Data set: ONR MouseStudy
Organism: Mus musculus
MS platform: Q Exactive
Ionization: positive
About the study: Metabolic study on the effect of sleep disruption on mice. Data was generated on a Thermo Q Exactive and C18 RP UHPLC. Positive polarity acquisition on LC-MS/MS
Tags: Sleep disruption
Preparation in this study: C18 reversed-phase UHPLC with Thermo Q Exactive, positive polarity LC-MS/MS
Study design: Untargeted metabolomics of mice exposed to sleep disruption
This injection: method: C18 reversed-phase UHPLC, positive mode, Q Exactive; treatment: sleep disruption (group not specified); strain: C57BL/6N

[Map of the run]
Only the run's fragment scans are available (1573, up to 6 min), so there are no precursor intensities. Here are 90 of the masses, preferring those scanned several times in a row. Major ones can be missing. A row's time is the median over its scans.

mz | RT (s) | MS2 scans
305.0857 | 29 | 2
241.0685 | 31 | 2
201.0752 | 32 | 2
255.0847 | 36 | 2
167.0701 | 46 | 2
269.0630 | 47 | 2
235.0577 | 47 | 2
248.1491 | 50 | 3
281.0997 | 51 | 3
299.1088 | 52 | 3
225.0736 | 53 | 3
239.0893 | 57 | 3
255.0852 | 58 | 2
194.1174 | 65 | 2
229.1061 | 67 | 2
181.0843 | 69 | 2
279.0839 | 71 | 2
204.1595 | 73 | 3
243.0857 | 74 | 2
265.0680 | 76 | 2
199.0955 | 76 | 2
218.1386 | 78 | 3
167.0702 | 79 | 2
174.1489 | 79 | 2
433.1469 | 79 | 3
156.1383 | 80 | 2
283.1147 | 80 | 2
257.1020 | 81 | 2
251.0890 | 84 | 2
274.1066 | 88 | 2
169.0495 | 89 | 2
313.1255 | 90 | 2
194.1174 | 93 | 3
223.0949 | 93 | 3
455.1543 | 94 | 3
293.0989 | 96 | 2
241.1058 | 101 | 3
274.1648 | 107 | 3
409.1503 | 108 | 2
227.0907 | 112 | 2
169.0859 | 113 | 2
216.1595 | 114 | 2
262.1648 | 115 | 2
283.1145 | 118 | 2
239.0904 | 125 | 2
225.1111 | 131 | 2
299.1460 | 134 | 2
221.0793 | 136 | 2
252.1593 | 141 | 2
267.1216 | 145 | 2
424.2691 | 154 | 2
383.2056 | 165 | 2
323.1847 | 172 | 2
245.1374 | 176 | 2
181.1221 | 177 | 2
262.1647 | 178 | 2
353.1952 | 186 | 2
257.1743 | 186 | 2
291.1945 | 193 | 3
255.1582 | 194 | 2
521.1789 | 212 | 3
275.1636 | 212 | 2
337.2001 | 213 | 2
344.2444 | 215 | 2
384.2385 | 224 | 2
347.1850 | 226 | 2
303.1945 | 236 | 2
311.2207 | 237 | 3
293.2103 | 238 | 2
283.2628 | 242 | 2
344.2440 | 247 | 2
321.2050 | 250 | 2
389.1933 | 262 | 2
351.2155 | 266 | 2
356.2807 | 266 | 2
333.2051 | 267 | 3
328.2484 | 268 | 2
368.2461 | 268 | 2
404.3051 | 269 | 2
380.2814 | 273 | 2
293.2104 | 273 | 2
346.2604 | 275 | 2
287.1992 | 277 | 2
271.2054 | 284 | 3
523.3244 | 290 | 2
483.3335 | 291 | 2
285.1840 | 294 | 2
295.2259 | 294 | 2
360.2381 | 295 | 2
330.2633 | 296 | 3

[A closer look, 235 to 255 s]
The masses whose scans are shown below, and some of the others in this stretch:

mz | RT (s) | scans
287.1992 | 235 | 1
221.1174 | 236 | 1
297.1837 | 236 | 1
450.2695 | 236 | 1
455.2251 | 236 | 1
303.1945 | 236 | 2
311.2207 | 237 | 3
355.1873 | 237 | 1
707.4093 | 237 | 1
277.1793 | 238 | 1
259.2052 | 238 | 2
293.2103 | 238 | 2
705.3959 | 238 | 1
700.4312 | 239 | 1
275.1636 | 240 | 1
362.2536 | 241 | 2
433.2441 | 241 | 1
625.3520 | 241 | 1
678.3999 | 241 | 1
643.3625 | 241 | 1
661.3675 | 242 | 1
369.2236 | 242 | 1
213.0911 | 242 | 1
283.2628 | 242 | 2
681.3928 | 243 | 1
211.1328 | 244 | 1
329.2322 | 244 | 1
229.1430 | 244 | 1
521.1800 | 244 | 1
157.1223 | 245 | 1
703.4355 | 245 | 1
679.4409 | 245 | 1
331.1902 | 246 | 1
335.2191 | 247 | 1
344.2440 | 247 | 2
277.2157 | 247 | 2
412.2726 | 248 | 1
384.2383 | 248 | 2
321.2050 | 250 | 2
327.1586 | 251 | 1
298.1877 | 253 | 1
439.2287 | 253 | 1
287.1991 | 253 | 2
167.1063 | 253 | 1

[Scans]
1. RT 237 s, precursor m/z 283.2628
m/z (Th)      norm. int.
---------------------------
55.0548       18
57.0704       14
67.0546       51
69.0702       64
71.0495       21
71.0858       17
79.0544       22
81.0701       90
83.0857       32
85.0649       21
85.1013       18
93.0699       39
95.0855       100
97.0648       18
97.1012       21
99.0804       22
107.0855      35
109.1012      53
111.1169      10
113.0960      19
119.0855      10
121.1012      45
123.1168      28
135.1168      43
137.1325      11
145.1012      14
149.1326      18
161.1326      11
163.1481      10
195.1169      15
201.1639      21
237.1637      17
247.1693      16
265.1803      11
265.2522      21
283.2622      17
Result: Ion C18H35O2+, likely [M+H]+ of C18H34O2; structure open. Estimated probability 0.78.
Assigned peaks: 55.0548 C4H7+; 57.0704 C4H9+; 67.0546 C5H7+; 69.0702 C5H9+; 71.0495 C4H7O+; 71.0858 C5H11+; 79.0544 C6H7+; 81.0701 C6H9+; 83.0857 C6H11+; 85.0649 C5H9O+ (loss of C13H26O); 85.1013 C6H13+ (loss of C12H22O2); 93.0699 C7H9+; 95.0855 C7H11+ (loss of C11H24O2); 97.0648 C6H9O+ (loss of C12H26O); 97.1012 C7H13+ (loss of C11H22O2); 99.0804 C6H11O+ (loss of C12H24O); 107.0855 C8H11+; 109.1012 C8H13+ (loss of C10H22O2); 111.1169 C8H15+ (loss of C10H20O2); 113.0960 C7H13O+ (loss of C11H22O); 119.0855 C9H11+; 123.1168 C9H15+ (loss of C9H20O2); 135.1168 C10H15+; 137.1325 C10H17+ (loss of C8H18O2); 149.1326 C11H17+; 265.2522 C18H33O+ (loss of H2O); 283.2622 precursor

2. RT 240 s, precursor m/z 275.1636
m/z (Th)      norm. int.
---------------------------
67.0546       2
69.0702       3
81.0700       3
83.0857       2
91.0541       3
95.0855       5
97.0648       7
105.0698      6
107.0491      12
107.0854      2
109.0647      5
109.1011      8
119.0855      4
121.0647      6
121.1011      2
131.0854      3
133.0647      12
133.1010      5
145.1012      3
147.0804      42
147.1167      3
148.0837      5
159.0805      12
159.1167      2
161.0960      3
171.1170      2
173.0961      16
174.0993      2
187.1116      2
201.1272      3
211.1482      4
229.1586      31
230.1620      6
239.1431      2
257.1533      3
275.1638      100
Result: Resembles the [M+H-H2O]+ spectrum of 7-hydroxy-1,4a-dimethyl-9-oxo-7-propan-2-yl-2,3,4,4b,5,6,10,10a-octahydrophenanthrene-1-carboxylic acid (CC(C)C1(O)C=C2C(=O)CC3C(C)(C(=O)O)CCCC3(C)C2CC1, m/z 317.2111); the precursor differs by -C3H6. Ion formula C17H23O3+. The link is tentative.
Assigned peaks: 67.0546 C5H7+; 81.0700 C6H9+ (loss of C11H14O3); 91.0541 C7H7+ (loss of C10H16O3); 95.0855 C7H11+ (loss of C10H12O3); 97.0648 C6H9O+ (loss of C11H14O2); 105.0698 C8H9+ (loss of C9H14O3); 107.0491 C7H7O+ (loss of C10H16O2); 107.0854 C8H11+ (loss of C9H12O3); 109.1011 C8H13+ (loss of C9H10O3); 119.0855 C9H11+ (loss of C8H12O3); 121.0647 C8H9O+ (loss of C9H14O2); 131.0854 C10H11+ (loss of C7H12O3); 133.0647 C9H9O+ (loss of C8H14O2); 145.1012 C11H13+ (loss of C6H10O3); 147.0804 C10H11O+ (loss of C7H12O2); 147.1167 C11H15+ (loss of C6H8O3); 159.0805 C11H11O+ (loss of C6H12O2); 159.1167 C12H15+ (loss of C5H8O3); 161.0960 C11H13O+ (loss of C6H10O2); 171.1170 C13H15+ (loss of C4H8O3); 173.0961 C12H13O+ (loss of C5H10O2); 187.1116 C13H15O+ (loss of C4H8O2); 201.1272 C14H17O+ (loss of C3H6O2); 211.1482 C16H19+ (loss of CH2O2 + H2O); 229.1586 C16H21O+ (loss of CH2O2); 257.1533 C17H21O2+ (loss of H2O); 275.1638 precursor

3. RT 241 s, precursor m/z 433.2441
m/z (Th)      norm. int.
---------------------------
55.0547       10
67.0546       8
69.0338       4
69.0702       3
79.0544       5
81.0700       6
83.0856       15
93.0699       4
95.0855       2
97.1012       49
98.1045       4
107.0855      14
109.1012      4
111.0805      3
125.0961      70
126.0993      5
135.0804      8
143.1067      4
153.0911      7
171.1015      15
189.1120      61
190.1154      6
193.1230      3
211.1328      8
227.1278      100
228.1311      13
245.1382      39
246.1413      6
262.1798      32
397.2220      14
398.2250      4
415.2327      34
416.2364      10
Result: Best ion formula, uncertain: C21H37O9+.
Assigned peaks: 55.0547 C4H7+; 67.0546 C5H7+; 69.0338 C4H5O+; 79.0544 C6H7+; 81.0700 C6H9+; 83.0856 C6H11+; 93.0699 C7H9+; 97.1012 C7H13+; 107.0855 C8H11+; 125.0961 C8H13O+; 135.0804 C9H11O+; 143.1067 C8H15O2+; 153.0911 C9H13O2+; 171.1015 C9H15O3+; 189.1120 C9H17O4+; 211.1328 C12H19O3+; 227.1278 C12H19O4+; 245.1382 C12H21O5+ (loss of C9H16O4); 397.2220 C21H33O7+ (loss of 2 H2O); 415.2327 C21H35O8+ (loss of H2O)

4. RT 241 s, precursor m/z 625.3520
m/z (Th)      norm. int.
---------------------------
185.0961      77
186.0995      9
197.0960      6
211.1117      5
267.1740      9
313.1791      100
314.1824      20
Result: The ion is C40H49O6+. Estimated probability 0.97.
Assigned peaks: 185.0961 C13H13O+; 197.0960 C14H13O+; 211.1117 C15H15O+; 267.1740 C19H23O+; 313.1791 C20H25O3+

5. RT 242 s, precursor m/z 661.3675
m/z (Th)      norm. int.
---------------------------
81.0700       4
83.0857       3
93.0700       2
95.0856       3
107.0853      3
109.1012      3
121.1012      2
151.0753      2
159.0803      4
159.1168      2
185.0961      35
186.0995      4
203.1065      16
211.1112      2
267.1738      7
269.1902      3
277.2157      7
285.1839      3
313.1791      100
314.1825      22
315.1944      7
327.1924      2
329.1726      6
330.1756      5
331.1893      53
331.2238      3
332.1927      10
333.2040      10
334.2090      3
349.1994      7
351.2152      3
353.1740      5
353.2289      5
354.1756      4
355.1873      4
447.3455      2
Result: The ion is C40H53O8+. Estimated probability 0.97.
Assigned peaks: 159.0803 C11H11O+; 185.0961 C13H13O+; 203.1065 C13H15O2+; 267.1738 C19H23O+; 277.2157 C18H29O2+; 313.1791 C20H25O3+; 315.1944 C20H27O3+; 329.1726 C20H25O4+; 331.1893 C20H27O4+; 333.2040 C20H29O4+; 349.1994 C20H29O5+; 353.1740 C22H25O4+; 353.2289 C27H29+

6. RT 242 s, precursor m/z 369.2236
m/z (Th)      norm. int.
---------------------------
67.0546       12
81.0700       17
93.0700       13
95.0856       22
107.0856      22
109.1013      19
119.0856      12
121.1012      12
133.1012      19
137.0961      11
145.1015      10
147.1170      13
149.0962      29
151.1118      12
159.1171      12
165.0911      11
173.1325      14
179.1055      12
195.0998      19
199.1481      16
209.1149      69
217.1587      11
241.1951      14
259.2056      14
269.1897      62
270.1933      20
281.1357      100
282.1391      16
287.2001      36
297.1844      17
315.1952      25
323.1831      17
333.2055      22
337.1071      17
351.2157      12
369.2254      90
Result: Ion C18H34NaO6+, likely [M+Na]+ of C18H34O6; structure open. Estimated probability 0.97.
Assigned peaks: 67.0546 C5H7+; 81.0700 C6H9+; 93.0700 C7H9+; 95.0856 C7H11+; 107.0856 C8H11+; 109.1013 C8H13+; 119.0856 C9H11+; 137.0961 C9H13O+; 145.1015 C11H13+; 147.1170 C11H15+; 149.0962 C10H13O+; 151.1118 C10H15O+; 159.1171 C12H15+; 165.0911 C10H13O2+; 173.1325 C13H17+; 195.0998 C9H16NaO3+ (loss of C9H18O3); 199.1481 C15H19+; 209.1149 C10H18NaO3+ (loss of C8H16O3); 217.1587 C15H21O+; 281.1357 C13H22NaO5+ (loss of C5H12O); 323.1831 C16H28NaO5+ (loss of C2H6O); 351.2157 C18H32NaO5+ (loss of H2O); 369.2254 precursor

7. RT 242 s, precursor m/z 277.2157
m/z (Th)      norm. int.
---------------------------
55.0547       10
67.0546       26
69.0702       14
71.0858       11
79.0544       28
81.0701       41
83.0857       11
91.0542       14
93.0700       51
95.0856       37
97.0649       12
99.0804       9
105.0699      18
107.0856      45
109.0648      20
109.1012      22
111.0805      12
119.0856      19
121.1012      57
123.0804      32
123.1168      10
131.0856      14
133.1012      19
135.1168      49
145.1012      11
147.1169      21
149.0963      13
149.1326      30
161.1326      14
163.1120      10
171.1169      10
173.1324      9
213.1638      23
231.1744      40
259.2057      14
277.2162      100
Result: The ion is C18H29O2+. Estimated probability 1.00.
Assigned peaks: 55.0547 C4H7+; 67.0546 C5H7+; 69.0702 C5H9+; 71.0858 C5H11+; 79.0544 C6H7+ (loss of C12H22O2); 81.0701 C6H9+ (loss of C12H20O2); 83.0857 C6H11+ (loss of C12H18O2); 91.0542 C7H7+ (loss of C11H22O2); 93.0700 C7H9+ (loss of C11H20O2); 95.0856 C7H11+ (loss of C11H18O2); 97.0649 C6H9O+ (loss of C12H20O); 99.0804 C6H11O+ (loss of C12H18O); 105.0699 C8H9+ (loss of C10H20O2); 107.0856 C8H11+ (loss of C10H18O2); 109.0648 C7H9O+ (loss of C11H20O); 109.1012 C8H13+ (loss of C10H16O2); 111.0805 C7H11O+ (loss of C11H18O); 119.0856 C9H11+ (loss of C9H18O2); 123.0804 C8H11O+ (loss of C10H18O); 123.1168 C9H15+ (loss of C9H14O2); 131.0856 C10H11+ (loss of C8H18O2); 135.1168 C10H15+ (loss of C8H14O2); 145.1012 C11H13+ (loss of C7H16O2); 147.1169 C11H15+ (loss of C7H14O2); 149.0963 C10H13O+ (loss of C8H16O); 149.1326 C11H17+ (loss of C7H12O2); 161.1326 C12H17+ (loss of C6H12O2); 163.1120 C11H15O+ (loss of C7H14O); 173.1324 C13H17+ (loss of C5H12O2); 213.1638 C16H21+; 231.1744 C16H23O+ (loss of C2H6O); 259.2057 C18H27O+ (loss of H2O); 277.2162 precursor

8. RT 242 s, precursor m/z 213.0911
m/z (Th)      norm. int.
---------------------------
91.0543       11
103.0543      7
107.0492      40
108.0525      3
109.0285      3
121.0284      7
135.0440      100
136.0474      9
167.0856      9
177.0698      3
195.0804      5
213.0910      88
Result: The ion is C14H13O2+. Estimated probability 1.00. Class: Stilbenes.
Assigned peaks: 91.0543 C7H7+ (loss of C7H6O2); 103.0543 C8H7+ (loss of C6H6O2); 107.0492 C7H7O+ (loss of C7H6O); 121.0284 C7H5O2+ (loss of C7H8); 135.0440 C8H7O2+ (loss of C6H6); 167.0856 C13H11+ (loss of CH2O2); 195.0804 C14H11O+ (loss of H2O); 213.0910 precursor

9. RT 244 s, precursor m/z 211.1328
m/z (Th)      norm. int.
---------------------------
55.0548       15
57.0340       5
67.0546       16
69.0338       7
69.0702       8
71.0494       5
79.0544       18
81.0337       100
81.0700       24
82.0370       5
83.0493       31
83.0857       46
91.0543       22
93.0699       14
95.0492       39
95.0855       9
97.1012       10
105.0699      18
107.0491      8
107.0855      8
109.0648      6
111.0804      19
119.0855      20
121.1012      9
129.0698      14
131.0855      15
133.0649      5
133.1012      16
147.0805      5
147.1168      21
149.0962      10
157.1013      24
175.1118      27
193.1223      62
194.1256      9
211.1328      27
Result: The ion is C12H19O3+. Estimated probability 1.00.
Assigned peaks: 55.0548 C4H7+ (loss of C8H12O3); 57.0340 C3H5O+ (loss of C9H14O2); 67.0546 C5H7+ (loss of C7H12O3); 69.0338 C4H5O+ (loss of C8H14O2); 69.0702 C5H9+ (loss of C7H10O3); 71.0494 C4H7O+ (loss of C8H12O2); 79.0544 C6H7+ (loss of C6H12O3); 81.0337 C5H5O+ (loss of C7H14O2); 81.0700 C6H9+ (loss of C6H10O3); 83.0493 C5H7O+ (loss of C7H12O2); 83.0857 C6H11+ (loss of C6H8O3); 91.0543 C7H7+ (loss of C5H12O3); 93.0699 C7H9+ (loss of C5H10O3); 95.0492 C6H7O+ (loss of C6H12O2); 95.0855 C7H11+ (loss of C5H8O3); 97.1012 C7H13+ (loss of C5H6O3); 105.0699 C8H9+ (loss of C4H10O3); 107.0491 C7H7O+ (loss of C5H12O2); 107.0855 C8H11+ (loss of C4H8O3); 109.0648 C7H9O+ (loss of C5H10O2); 111.0804 C7H11O+ (loss of C5H8O2); 119.0855 C9H11+ (loss of C3H8O3); 129.0698 C10H9+; 131.0855 C10H11+; 133.0649 C9H9O+; 147.0805 C10H11O+; 147.1168 C11H15+ (loss of CH2O2 + H2O); 149.0962 C10H13O+ (loss of C2H6O2); 157.1013 C12H13+ (loss of 3 H2O); 175.1118 C12H15O+ (loss of 2 H2O); 193.1223 C12H17O2+ (loss of H2O); 211.1328 precursor

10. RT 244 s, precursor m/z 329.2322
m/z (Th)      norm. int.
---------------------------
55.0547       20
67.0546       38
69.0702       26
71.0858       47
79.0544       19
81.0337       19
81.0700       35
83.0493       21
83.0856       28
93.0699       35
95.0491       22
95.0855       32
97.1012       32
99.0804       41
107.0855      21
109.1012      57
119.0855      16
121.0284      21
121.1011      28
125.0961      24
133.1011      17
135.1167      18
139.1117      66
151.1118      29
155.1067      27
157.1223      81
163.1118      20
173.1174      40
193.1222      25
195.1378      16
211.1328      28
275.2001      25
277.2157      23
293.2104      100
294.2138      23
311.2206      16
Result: Ion C18H33O5+, likely [M+H]+ of C18H32O5; structure open. Estimated probability 0.83.
Assigned peaks: 55.0547 C4H7+; 67.0546 C5H7+; 69.0702 C5H9+; 71.0858 C5H11+; 79.0544 C6H7+; 81.0337 C5H5O+; 81.0700 C6H9+; 83.0493 C5H7O+; 83.0856 C6H11+; 93.0699 C7H9+; 95.0491 C6H7O+; 95.0855 C7H11+; 97.1012 C7H13+; 99.0804 C6H11O+; 107.0855 C8H11+; 109.1012 C8H13+; 119.0855 C9H11+; 121.0284 C7H5O2+; 125.0961 C8H13O+; 135.1167 C10H15+ (loss of C8H18O5); 139.1117 C9H15O+ (loss of C9H18O4); 151.1118 C10H15O+ (loss of C8H18O4); 155.1067 C9H15O2+ (loss of C9H18O3); 157.1223 C9H17O2+ (loss of C9H16O3); 163.1118 C11H15O+; 173.1174 C9H17O3+ (loss of C9H16O2); 195.1378 C12H19O2+ (loss of C6H14O3); 211.1328 C12H19O3+ (loss of C6H14O2); 275.2001 C18H27O2+ (loss of 3 H2O); 293.2104 C18H29O3+ (loss of 2 H2O); 311.2206 C18H31O4+ (loss of H2O)

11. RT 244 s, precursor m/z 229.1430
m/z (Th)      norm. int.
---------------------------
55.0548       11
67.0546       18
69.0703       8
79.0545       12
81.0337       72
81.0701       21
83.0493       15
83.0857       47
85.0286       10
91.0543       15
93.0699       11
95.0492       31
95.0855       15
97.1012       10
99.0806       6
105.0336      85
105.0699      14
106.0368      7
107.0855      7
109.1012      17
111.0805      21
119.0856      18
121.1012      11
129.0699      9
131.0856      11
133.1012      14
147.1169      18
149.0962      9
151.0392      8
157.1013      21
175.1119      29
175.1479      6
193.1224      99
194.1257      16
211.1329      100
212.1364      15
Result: The ion is C12H21O4+. Estimated probability 1.00.
Assigned peaks: 55.0548 C4H7+ (loss of C8H14O4); 67.0546 C5H7+ (loss of C7H14O4); 69.0703 C5H9+ (loss of C7H12O4); 79.0545 C6H7+ (loss of C6H14O4); 81.0337 C5H5O+ (loss of C7H16O3); 81.0701 C6H9+ (loss of C6H12O4); 83.0493 C5H7O+ (loss of C7H14O3); 83.0857 C6H11+ (loss of C6H10O4); 85.0286 C4H5O2+ (loss of C8H16O2); 91.0543 C7H7+; 93.0699 C7H9+ (loss of C5H12O4); 95.0492 C6H7O+ (loss of C6H14O3); 95.0855 C7H11+ (loss of C5H10O4); 97.1012 C7H13+ (loss of C5H8O4); 99.0806 C6H11O+ (loss of C6H10O3); 105.0336 C7H5O+; 105.0699 C8H9+; 107.0855 C8H11+ (loss of C4H10O4); 109.1012 C8H13+ (loss of C4H8O4); 111.0805 C7H11O+ (loss of C5H10O3); 119.0856 C9H11+; 129.0699 C10H9+; 131.0856 C10H11+; 147.1169 C11H15+; 149.0962 C10H13O+; 157.1013 C12H13+; 175.1119 C12H15O+ (loss of 3 H2O); 193.1224 C12H17O2+ (loss of 2 H2O); 211.1329 C12H19O3+ (loss of H2O)

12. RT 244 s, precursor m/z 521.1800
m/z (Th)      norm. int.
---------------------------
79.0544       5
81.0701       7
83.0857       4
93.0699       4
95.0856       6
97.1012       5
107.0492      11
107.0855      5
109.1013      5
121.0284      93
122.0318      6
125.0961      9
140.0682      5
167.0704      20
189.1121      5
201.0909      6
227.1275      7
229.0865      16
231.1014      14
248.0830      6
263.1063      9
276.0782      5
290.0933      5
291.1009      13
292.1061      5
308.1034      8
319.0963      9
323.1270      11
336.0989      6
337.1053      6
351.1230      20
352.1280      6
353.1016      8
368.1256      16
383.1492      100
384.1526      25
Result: The ion is C29H29O9+. Estimated probability 0.93.
Assigned peaks: 79.0544 C6H7+; 81.0701 C6H9+; 83.0857 C6H11+; 93.0699 C7H9+; 95.0856 C7H11+; 97.1012 C7H13+; 107.0492 C7H7O+; 107.0855 C8H11+; 109.1013 C8H13+; 121.0284 C7H5O2+; 125.0961 C8H13O+; 167.0704 C9H11O3+; 189.1121 C9H17O4+; 201.0909 C13H13O2+; 227.1275 C12H19O4+; 229.0865 C14H13O3+; 231.1014 C14H15O3+; 263.1063 C18H15O2+; 291.1009 C19H15O3+; 319.0963 C20H15O4+; 323.1270 C20H19O4+ (loss of C9H10O5); 337.1053 C20H17O5+ (loss of C9H12O4); 351.1230 C21H19O5+ (loss of C8H10O4); 353.1016 C20H17O6+ (loss of C9H12O3); 383.1492 C22H23O6+ (loss of C7H6O3)

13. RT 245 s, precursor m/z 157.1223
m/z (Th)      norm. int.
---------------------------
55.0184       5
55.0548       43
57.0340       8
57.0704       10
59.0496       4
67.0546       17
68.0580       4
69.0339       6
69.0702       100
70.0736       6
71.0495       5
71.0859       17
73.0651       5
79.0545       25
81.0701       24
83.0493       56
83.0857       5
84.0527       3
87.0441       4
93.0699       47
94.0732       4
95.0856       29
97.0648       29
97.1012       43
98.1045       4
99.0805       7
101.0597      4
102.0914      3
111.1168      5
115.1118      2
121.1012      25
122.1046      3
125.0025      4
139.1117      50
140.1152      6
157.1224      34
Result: The ion is C9H17O2+. Estimated probability 1.00. Class: Lactones.
Assigned peaks: 55.0184 C3H3O+ (loss of C6H14O); 55.0548 C4H7+ (loss of C5H10O2); 57.0340 C3H5O+ (loss of C6H12O); 57.0704 C4H9+ (loss of C5H8O2); 67.0546 C5H7+ (loss of C4H10O2); 69.0339 C4H5O+ (loss of C5H12O); 69.0702 C5H9+ (loss of C4H8O2); 71.0495 C4H7O+ (loss of C5H10O); 71.0859 C5H11+ (loss of C4H6O2); 73.0651 C4H9O+ (loss of C5H8O); 79.0545 C6H7+; 81.0701 C6H9+ (loss of C3H8O2); 83.0493 C5H7O+ (loss of C4H10O); 83.0857 C6H11+ (loss of C3H6O2); 93.0699 C7H9+; 95.0856 C7H11+ (loss of C2H6O2); 97.0648 C6H9O+ (loss of C3H8O); 97.1012 C7H13+ (loss of C2H4O2); 99.0805 C6H11O+ (loss of C3H6O); 101.0597 C5H9O2+ (loss of C4H8); 111.1168 C8H15+ (loss of CH2O2); 139.1117 C9H15O+ (loss of H2O); 157.1224 precursor

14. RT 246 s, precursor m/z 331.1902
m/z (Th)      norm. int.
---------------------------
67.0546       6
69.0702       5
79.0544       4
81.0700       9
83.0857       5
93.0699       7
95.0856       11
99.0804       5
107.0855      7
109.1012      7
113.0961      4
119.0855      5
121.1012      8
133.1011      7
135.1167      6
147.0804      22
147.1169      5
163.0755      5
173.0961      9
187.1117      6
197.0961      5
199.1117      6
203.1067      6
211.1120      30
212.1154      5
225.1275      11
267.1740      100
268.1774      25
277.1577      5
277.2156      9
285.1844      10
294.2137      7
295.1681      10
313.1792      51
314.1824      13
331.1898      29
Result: The ion is C20H27O4+. Estimated probability 1.00.
Assigned peaks: 67.0546 C5H7+; 69.0702 C5H9+; 79.0544 C6H7+; 81.0700 C6H9+; 83.0857 C6H11+; 93.0699 C7H9+; 95.0856 C7H11+; 99.0804 C6H11O+; 107.0855 C8H11+; 109.1012 C8H13+; 113.0961 C7H13O+; 119.0855 C9H11+; 135.1167 C10H15+ (loss of C10H12O4); 147.0804 C10H11O+ (loss of C10H16O3); 147.1169 C11H15+ (loss of C9H12O4); 163.0755 C10H11O2+ (loss of C10H16O2); 173.0961 C12H13O+ (loss of C8H14O3); 187.1117 C13H15O+ (loss of C7H12O3); 197.0961 C14H13O+ (loss of C6H14O3); 199.1117 C14H15O+ (loss of C6H12O3); 203.1067 C13H15O2+ (loss of C7H12O2); 211.1120 C15H15O+ (loss of C5H12O3); 225.1275 C16H17O+ (loss of C4H10O3); 267.1740 C19H23O+ (loss of CH2O2 + H2O); 277.1577 C20H21O+ (loss of 3 H2O); 285.1844 C19H25O2+ (loss of CH2O2); 295.1681 C20H23O2+ (loss of 2 H2O); 313.1792 C20H25O3+ (loss of H2O); 331.1898 precursor

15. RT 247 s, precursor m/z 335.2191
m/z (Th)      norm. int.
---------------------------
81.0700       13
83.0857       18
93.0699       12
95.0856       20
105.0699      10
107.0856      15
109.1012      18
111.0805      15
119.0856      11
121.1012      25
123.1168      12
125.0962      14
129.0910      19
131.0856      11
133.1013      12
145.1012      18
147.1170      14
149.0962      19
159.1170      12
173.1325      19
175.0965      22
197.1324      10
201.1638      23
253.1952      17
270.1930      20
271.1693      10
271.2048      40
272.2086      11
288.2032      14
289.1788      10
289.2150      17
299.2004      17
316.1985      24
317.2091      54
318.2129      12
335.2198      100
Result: Ion C20H31O4+, likely [M+H]+ of C20H30O4; structure open. Estimated probability 0.91.
Structure candidates for C20H30O4 [M+H]+, most likely first: 0.07 CC1(C(=O)O)CCCC2(C)C3CCC4CC3(CCC12)CC4C(=O)O; 0.07 C=CC1(C)CC(O)C2(CCC3C(C)(C(=O)O)CCCC3(C)C2=O)C1; 0.86 something else
Assigned peaks: 81.0700 C6H9+; 83.0857 C6H11+; 93.0699 C7H9+; 95.0856 C7H11+; 105.0699 C8H9+; 107.0856 C8H11+; 109.1012 C8H13+; 111.0805 C7H11O+; 119.0856 C9H11+; 123.1168 C9H15+; 125.0962 C8H13O+; 129.0910 C7H13O2+; 131.0856 C10H11+; 145.1012 C11H13+ (loss of C9H18O4); 147.1170 C11H15+ (loss of C9H16O4); 149.0962 C10H13O+ (loss of C10H18O3); 159.1170 C12H15+ (loss of C8H16O4); 173.1325 C13H17+ (loss of C7H14O4); 175.0965 C8H15O4+ (loss of C12H16); 201.1638 C15H21+ (loss of C5H10O4); 253.1952 C19H25+; 271.1693 C18H23O2+; 271.2048 C19H27O+ (loss of CH2O2 + H2O); 289.1788 C18H25O3+ (loss of C2H6O); 289.2150 C19H29O2+ (loss of CH2O2); 299.2004 C20H27O2+ (loss of 2 H2O); 317.2091 C20H29O3+ (loss of H2O); 335.2198 precursor

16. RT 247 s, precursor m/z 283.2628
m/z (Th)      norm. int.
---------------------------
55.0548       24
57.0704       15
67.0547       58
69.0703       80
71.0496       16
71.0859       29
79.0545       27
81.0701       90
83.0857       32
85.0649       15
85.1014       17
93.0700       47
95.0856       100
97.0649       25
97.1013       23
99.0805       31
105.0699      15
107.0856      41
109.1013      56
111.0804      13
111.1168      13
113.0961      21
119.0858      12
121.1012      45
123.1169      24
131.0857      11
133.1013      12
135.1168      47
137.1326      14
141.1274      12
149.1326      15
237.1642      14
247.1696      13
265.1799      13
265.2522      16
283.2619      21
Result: Ion C18H35O2+, likely [M+H]+ of C18H34O2; structure open. Estimated probability 0.79.
Assigned peaks: 55.0548 C4H7+; 57.0704 C4H9+; 67.0547 C5H7+; 69.0703 C5H9+; 71.0496 C4H7O+; 71.0859 C5H11+; 79.0545 C6H7+; 81.0701 C6H9+; 83.0857 C6H11+; 85.0649 C5H9O+ (loss of C13H26O); 85.1014 C6H13+ (loss of C12H22O2); 93.0700 C7H9+; 95.0856 C7H11+ (loss of C11H24O2); 97.0649 C6H9O+ (loss of C12H26O); 97.1013 C7H13+ (loss of C11H22O2); 99.0805 C6H11O+ (loss of C12H24O); 105.0699 C8H9+; 107.0856 C8H11+; 109.1013 C8H13+ (loss of C10H22O2); 111.0804 C7H11O+ (loss of C11H24O); 111.1168 C8H15+ (loss of C10H20O2); 113.0961 C7H13O+ (loss of C11H22O); 119.0858 C9H11+; 123.1169 C9H15+ (loss of C9H20O2); 135.1168 C10H15+; 137.1326 C10H17+ (loss of C8H18O2); 141.1274 C9H17O+ (loss of C9H18O); 149.1326 C11H17+; 265.2522 C18H33O+ (loss of H2O); 283.2619 precursor

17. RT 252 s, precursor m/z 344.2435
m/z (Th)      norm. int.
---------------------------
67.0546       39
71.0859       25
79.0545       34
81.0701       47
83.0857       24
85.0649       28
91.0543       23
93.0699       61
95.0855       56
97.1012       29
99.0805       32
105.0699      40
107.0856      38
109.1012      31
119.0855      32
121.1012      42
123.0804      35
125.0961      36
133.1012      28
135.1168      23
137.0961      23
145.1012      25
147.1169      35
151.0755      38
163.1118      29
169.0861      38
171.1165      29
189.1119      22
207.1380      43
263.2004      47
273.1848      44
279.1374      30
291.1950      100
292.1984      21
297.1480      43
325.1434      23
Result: Ion C18H34NO5+, likely [M+NH4]+ of C18H30O5; structure open. A better scan would help confirm this. Estimated probability 0.83.
Assigned peaks: 67.0546 C5H7+; 71.0859 C5H11+; 79.0545 C6H7+; 81.0701 C6H9+; 83.0857 C6H11+; 85.0649 C5H9O+; 91.0543 C7H7+; 93.0699 C7H9+; 95.0855 C7H11+; 97.1012 C7H13+; 99.0805 C6H11O+; 105.0699 C8H9+; 107.0856 C8H11+; 109.1012 C8H13+; 119.0855 C9H11+; 123.0804 C8H11O+; 125.0961 C8H13O+; 135.1168 C10H15+; 137.0961 C9H13O+; 145.1012 C11H13+; 147.1169 C11H15+; 151.0755 C9H11O2+; 163.1118 C11H15O+; 169.0861 C9H13O3+ (loss of C9H21NO2); 171.1165 C13H15+; 189.1119 C9H17O4+ (loss of C9H17NO); 263.2004 C17H27O2+; 273.1848 C18H25O2+; 291.1950 C18H27O3+ (loss of 2 H2O + NH3)

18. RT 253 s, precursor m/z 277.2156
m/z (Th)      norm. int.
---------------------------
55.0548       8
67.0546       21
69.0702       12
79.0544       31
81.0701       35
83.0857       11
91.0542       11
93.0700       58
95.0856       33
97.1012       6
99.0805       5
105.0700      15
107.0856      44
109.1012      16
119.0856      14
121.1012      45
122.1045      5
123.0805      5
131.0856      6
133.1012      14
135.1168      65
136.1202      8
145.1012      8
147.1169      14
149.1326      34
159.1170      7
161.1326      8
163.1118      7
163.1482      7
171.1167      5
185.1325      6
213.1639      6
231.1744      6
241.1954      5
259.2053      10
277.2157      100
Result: The ion is C18H29O2+. Estimated probability 1.00.
Assigned peaks: 55.0548 C4H7+; 67.0546 C5H7+; 69.0702 C5H9+; 79.0544 C6H7+ (loss of C12H22O2); 81.0701 C6H9+ (loss of C12H20O2); 83.0857 C6H11+ (loss of C12H18O2); 91.0542 C7H7+ (loss of C11H22O2); 93.0700 C7H9+ (loss of C11H20O2); 95.0856 C7H11+ (loss of C11H18O2); 97.1012 C7H13+ (loss of C11H16O2); 99.0805 C6H11O+ (loss of C12H18O); 105.0700 C8H9+ (loss of C10H20O2); 107.0856 C8H11+ (loss of C10H18O2); 109.1012 C8H13+ (loss of C10H16O2); 119.0856 C9H11+ (loss of C9H18O2); 123.0805 C8H11O+ (loss of C10H18O); 131.0856 C10H11+ (loss of C8H18O2); 135.1168 C10H15+ (loss of C8H14O2); 145.1012 C11H13+ (loss of C7H16O2); 147.1169 C11H15+ (loss of C7H14O2); 149.1326 C11H17+ (loss of C7H12O2); 159.1170 C12H15+ (loss of C6H14O2); 161.1326 C12H17+ (loss of C6H12O2); 163.1118 C11H15O+ (loss of C7H14O); 163.1482 C12H19+ (loss of C6H10O2); 213.1639 C16H21+; 231.1744 C16H23O+ (loss of C2H6O); 241.1954 C18H25+ (loss of 2 H2O); 259.2053 C18H27O+ (loss of H2O); 277.2157 precursor

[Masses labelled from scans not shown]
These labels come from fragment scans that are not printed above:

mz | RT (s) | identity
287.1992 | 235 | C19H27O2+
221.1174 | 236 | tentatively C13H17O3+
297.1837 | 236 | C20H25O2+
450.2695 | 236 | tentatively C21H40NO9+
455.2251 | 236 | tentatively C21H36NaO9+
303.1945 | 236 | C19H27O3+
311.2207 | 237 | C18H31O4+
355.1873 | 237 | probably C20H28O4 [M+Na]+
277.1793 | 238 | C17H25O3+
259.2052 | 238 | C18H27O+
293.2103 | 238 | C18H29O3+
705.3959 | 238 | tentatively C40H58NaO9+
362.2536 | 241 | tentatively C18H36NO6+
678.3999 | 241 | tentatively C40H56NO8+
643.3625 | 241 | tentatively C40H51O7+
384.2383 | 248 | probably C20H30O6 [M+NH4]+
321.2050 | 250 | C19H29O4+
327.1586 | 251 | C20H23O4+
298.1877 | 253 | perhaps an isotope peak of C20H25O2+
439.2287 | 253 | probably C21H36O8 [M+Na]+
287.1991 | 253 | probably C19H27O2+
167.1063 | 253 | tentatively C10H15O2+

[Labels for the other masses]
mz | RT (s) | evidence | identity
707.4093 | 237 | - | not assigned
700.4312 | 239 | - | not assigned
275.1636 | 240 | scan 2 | C17H23O3+
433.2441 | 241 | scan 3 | tentatively C21H37O9+
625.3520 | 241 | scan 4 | C40H49O6+
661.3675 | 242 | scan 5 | C40H53O8+
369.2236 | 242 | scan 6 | probably C18H34O6 [M+Na]+
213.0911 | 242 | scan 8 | C14H13O2+
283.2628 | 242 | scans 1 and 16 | probably C18H34O2 [M+H]+
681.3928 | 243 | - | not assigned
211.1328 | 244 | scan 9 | C12H19O3+
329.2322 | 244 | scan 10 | probably C18H32O5 [M+H]+
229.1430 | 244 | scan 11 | C12H21O4+
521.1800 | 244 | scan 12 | C29H29O9+
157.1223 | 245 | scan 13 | C9H17O2+
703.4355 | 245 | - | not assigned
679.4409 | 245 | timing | probably [2M+Na]+ of the molecule that gives 329.2322 (C18H32O5)
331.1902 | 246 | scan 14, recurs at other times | C20H27O4+ (perhaps background, or a peak's tail)
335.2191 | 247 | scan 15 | probably C20H30O4 [M+H]+
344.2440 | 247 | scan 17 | probably C18H30O5 [M+NH4]+
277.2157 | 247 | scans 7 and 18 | C18H29O2+
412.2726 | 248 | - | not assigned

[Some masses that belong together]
- At 244 s, 2 masses probably come from one molecule, C18H32O5: 329.2322 [M+H]+ and 679.4409 [2M+Na]+.